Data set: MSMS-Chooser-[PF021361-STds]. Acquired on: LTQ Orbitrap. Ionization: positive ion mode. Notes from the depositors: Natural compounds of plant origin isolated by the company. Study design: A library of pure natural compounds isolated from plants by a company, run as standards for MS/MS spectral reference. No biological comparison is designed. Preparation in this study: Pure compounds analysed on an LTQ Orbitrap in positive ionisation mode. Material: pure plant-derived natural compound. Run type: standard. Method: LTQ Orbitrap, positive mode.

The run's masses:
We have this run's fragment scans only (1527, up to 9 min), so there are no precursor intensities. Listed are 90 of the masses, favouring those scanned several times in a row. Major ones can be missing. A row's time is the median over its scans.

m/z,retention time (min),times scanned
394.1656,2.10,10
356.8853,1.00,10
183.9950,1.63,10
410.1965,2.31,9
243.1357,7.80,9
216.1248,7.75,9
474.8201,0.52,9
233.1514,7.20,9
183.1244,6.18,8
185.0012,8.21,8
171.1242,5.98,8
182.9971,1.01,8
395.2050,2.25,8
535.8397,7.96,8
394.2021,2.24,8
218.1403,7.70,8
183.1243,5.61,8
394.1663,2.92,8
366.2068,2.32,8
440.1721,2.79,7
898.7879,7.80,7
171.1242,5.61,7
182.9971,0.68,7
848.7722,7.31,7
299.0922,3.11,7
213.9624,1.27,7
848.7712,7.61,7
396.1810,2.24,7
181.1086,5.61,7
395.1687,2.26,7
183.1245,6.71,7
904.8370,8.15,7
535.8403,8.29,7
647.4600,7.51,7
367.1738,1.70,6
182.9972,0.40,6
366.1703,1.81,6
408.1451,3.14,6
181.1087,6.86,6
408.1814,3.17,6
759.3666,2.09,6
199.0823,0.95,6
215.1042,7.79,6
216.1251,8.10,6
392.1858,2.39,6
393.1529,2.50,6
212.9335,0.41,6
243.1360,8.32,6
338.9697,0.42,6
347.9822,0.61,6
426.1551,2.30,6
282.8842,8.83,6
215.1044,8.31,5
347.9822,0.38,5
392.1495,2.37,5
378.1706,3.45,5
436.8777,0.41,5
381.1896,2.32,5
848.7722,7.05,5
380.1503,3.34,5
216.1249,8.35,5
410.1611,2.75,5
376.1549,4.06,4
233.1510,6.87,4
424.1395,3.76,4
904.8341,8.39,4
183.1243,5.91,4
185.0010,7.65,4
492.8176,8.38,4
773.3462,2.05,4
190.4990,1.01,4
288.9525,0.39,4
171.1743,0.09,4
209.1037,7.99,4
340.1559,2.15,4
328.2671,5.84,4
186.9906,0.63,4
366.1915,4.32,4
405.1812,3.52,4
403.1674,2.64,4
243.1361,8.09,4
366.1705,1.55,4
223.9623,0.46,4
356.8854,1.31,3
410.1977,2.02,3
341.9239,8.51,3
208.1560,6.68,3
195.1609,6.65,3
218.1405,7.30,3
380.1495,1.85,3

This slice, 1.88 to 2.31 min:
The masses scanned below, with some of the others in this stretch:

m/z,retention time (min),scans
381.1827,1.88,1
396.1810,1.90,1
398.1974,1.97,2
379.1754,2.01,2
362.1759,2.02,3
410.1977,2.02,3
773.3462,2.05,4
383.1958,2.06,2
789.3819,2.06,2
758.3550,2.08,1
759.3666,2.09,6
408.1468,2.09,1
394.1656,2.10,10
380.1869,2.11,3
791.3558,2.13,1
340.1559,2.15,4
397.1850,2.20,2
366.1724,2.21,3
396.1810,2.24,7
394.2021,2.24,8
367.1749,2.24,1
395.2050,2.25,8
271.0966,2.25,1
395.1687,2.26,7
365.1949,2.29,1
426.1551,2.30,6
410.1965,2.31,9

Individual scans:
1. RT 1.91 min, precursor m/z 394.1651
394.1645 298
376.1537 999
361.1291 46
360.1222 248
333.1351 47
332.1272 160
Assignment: Tentative composition C23H24NO5+.
Structure candidates for C23H23NO5 [M+H]+, most likely first:
COc1ccc2c3c(c4cc(OC)c(OC)cc4c2c1)CN1C(=O)CCC1C3O (0.24)
COc1cc2c(cc1OC)-c1cc(-c3cccc(C(=O)O)c3OC)c(C)n1CC2 (0.05)
not listed (0.71)
Peak formulas, by exact mass:
332.1272 = C21H18NO3+ loss of C2H6O2
360.1222 = C22H18NO4+
376.1537 = C23H22NO4+ loss of H2O
394.1645 = precursor

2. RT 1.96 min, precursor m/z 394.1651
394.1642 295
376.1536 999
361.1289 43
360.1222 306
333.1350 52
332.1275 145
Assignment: Tentative composition C23H24NO5+.
Structure candidates for C23H23NO5 [M+H]+, most likely first:
COc1ccc2c3c(c4cc(OC)c(OC)cc4c2c1)CN1C(=O)CCC1C3O (0.24)
COc1cc2c(cc1OC)-c1cc(-c3cccc(C(=O)O)c3OC)c(C)n1CC2 (0.05)
not listed (0.71)
Peak formulas, by exact mass:
332.1275 = C21H18NO3+ loss of C2H6O2
360.1222 = C22H18NO4+
376.1536 = C23H22NO4+ loss of H2O
394.1642 = precursor

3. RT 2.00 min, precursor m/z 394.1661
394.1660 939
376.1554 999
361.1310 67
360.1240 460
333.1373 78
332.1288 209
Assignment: Tentative composition C23H24NO5+.
Structure candidates for C23H23NO5 [M+H]+, most likely first:
COc1ccc2c3c(c4cc(OC)c(OC)cc4c2c1)CN1C(=O)CCC1C3O (0.24)
COc1cc2c(cc1OC)-c1cc(-c3cccc(C(=O)O)c3OC)c(C)n1CC2 (0.05)
not listed (0.71)
Peak formulas, by exact mass:
332.1288 = C21H18NO3+ loss of C2H6O2
360.1240 = C22H18NO4+
376.1554 = C23H22NO4+ loss of H2O
394.1660 = precursor

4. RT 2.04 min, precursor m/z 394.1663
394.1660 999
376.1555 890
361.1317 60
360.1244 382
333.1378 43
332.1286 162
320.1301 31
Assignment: Tentative composition C23H24NO5+.
Structure candidates for C23H23NO5 [M+H]+, most likely first:
COc1ccc2c3c(c4cc(OC)c(OC)cc4c2c1)CN1C(=O)CCC1C3O (0.24)
COc1cc2c(cc1OC)-c1cc(-c3cccc(C(=O)O)c3OC)c(C)n1CC2 (0.05)
not listed (0.71)
Peak formulas, by exact mass:
332.1286 = C21H18NO3+ loss of C2H6O2
360.1244 = C22H18NO4+
376.1555 = C23H22NO4+ loss of H2O
394.1660 = precursor

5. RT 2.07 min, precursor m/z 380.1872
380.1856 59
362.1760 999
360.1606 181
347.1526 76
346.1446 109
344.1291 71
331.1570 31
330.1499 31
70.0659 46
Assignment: Ion C23H26NO4+, likely [M+H]+ of C23H25NO4; structure open.
Structure candidates for C23H25NO4 [M+H]+, most likely first:
Pergularinine, COc1ccc2c3c(c4cc(OC)c(OC)cc4c2c1)CN1CCCC1C3O (0.18)
COc1ccc2c3c(c4cc(OC)c(OC)cc4c2c1)C(O)C1CCCN1C3 (0.12)
COc1cnc2c3c(c4cc(OC)c(OC)cc4c2c1)CC1CCCC1C3O (0.05)
not listed (0.65)
Peak formulas, by exact mass:
70.0659 = C4H8N+
346.1446 = C22H20NO3+
362.1760 = C23H24NO3+ loss of H2O
380.1856 = precursor

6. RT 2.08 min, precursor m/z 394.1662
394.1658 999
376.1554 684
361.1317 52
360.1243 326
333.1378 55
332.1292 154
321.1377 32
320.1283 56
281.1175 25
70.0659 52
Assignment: Tentative composition C23H24NO5+.
Structure candidates for C23H23NO5 [M+H]+, most likely first:
COc1ccc2c3c(c4cc(OC)c(OC)cc4c2c1)CN1C(=O)CCC1C3O (0.24)
COc1cc2c(cc1OC)-c1cc(-c3cccc(C(=O)O)c3OC)c(C)n1CC2 (0.05)
not listed (0.71)
Peak formulas, by exact mass:
70.0659 = C4H8N+
320.1283 = C20H18NO3+ loss of C3H6O2
332.1292 = C21H18NO3+ loss of C2H6O2
360.1243 = C22H18NO4+
376.1554 = C23H22NO4+ loss of H2O
394.1658 = precursor

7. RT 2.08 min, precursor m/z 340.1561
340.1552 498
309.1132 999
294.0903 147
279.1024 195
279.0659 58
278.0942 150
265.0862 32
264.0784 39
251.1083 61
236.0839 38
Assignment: The ion is C20H22NO4+.
Peak formulas, by exact mass:
251.1083 = C17H15O2+ loss of C3H7NO2
279.1024 = C18H15O3+ loss of C2H7NO
309.1132 = C19H17O4+ loss of CH5N
340.1552 = precursor

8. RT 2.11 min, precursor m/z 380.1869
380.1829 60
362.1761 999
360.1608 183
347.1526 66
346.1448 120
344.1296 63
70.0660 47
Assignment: The ion is C23H26NO4+.
Peak formulas, by exact mass:
70.0660 = C4H8N+
346.1448 = C22H20NO3+
362.1761 = C23H24NO3+ loss of H2O
380.1829 = precursor

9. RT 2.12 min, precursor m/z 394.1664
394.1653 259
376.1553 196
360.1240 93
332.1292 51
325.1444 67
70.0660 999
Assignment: Ion C23H24NO5+, likely [M+H]+ of C23H23NO5; structure open.
Peak formulas, by exact mass:
70.0660 = C4H8N+
325.1444 = C20H21O4+ loss of C3H3NO
332.1292 = C21H18NO3+ loss of C2H6O2
360.1240 = C22H18NO4+
376.1553 = C23H22NO4+ loss of H2O
394.1653 = precursor

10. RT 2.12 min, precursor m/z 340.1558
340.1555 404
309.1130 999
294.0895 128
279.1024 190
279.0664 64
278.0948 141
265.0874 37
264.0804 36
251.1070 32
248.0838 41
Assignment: The ion is C20H22NO4+.
Peak formulas, by exact mass:
279.1024 = C18H15O3+ loss of C2H7NO
309.1130 = C19H17O4+ loss of CH5N
340.1555 = precursor

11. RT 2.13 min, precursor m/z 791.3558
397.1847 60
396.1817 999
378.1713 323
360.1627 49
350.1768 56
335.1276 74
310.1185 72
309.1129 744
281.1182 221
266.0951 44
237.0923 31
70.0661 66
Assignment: Tentative composition C46H51N2O10+. This ion alone may not settle the call.
Peak formulas, by exact mass:
70.0661 = C4H8N+
266.0951 = C20H12N+
281.1182 = C18H17O3+
309.1129 = C19H17O4+
335.1276 = C21H19O4+
350.1768 = C22H24NO3+
378.1713 = C23H24NO4+
396.1817 = C23H26NO5+

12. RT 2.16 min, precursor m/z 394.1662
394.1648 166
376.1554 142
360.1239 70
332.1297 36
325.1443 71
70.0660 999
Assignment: Ion C23H24NO5+, likely [M+H]+ of C23H23NO5; structure open.
Peak formulas, by exact mass:
70.0660 = C4H8N+
325.1443 = C20H21O4+ loss of C3H3NO
360.1239 = C22H18NO4+
376.1554 = C23H22NO4+ loss of H2O
394.1648 = precursor

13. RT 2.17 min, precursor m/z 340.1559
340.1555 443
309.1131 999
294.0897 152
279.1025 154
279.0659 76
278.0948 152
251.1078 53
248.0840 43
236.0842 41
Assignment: The ion is C20H22NO4+.
Peak formulas, by exact mass:
251.1078 = C17H15O2+ loss of C3H7NO2
279.1025 = C18H15O3+ loss of C2H7NO
309.1131 = C19H17O4+ loss of CH5N
340.1555 = precursor

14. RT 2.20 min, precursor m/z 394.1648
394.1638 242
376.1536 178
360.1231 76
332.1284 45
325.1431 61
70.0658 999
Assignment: Ion C23H24NO5+, likely [M+H]+ of C23H23NO5; structure open.
Peak formulas, by exact mass:
70.0658 = C4H8N+
325.1431 = C20H21O4+ loss of C3H3NO
332.1284 = C21H18NO3+ loss of C2H6O2
360.1231 = C22H18NO4+
376.1536 = C23H22NO4+ loss of H2O
394.1638 = precursor

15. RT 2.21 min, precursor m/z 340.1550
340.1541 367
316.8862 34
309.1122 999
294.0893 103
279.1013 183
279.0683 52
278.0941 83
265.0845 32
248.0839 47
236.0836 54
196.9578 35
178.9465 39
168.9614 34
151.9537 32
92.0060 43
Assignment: The ion is C20H22NO4+.
Peak formulas, by exact mass:
279.1013 = C18H15O3+ loss of C2H7NO
309.1122 = C19H17O4+ loss of CH5N
340.1541 = precursor

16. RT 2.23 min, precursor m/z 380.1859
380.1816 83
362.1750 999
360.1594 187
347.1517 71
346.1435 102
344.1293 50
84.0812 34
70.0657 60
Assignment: The ion is C23H26NO4+.
Peak formulas, by exact mass:
70.0657 = C4H8N+
346.1435 = C22H20NO3+
362.1750 = C23H24NO3+ loss of H2O
380.1816 = precursor

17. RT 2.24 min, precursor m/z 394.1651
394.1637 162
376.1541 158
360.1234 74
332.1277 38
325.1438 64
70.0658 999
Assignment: Ion C23H24NO5+, likely [M+H]+ of C23H23NO5; structure open.
Peak formulas, by exact mass:
70.0658 = C4H8N+
325.1438 = C20H21O4+ loss of C3H3NO
360.1234 = C22H18NO4+
376.1541 = C23H22NO4+ loss of H2O
394.1637 = precursor

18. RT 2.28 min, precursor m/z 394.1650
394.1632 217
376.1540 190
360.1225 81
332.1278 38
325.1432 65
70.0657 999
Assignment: Ion C23H24NO5+, likely [M+H]+ of C23H23NO5; structure open.
Peak formulas, by exact mass:
70.0657 = C4H8N+
325.1432 = C20H21O4+ loss of C3H3NO
360.1225 = C22H18NO4+
376.1540 = C23H22NO4+ loss of H2O
394.1632 = precursor

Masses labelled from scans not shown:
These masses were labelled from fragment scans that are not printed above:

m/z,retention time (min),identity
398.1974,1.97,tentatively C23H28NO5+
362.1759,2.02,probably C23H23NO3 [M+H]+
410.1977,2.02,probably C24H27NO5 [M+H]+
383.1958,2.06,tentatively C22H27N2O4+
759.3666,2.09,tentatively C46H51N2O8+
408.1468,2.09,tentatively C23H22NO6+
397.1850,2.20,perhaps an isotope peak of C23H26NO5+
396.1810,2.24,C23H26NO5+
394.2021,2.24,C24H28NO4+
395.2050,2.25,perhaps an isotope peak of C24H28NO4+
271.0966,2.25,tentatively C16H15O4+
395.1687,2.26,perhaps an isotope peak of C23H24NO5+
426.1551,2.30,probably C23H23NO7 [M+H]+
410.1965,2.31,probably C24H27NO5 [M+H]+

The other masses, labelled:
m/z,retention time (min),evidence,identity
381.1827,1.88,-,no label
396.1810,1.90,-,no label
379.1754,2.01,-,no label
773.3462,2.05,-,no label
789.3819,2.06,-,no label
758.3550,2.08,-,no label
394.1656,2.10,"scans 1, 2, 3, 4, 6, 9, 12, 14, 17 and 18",probably C23H23NO5 [M+H]+
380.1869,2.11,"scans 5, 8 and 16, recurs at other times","probably C23H25NO4 [M+H]+ (perhaps background, or a peak's tail)"
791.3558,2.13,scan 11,tentatively C46H51N2O10+
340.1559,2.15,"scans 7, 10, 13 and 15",C20H22NO4+
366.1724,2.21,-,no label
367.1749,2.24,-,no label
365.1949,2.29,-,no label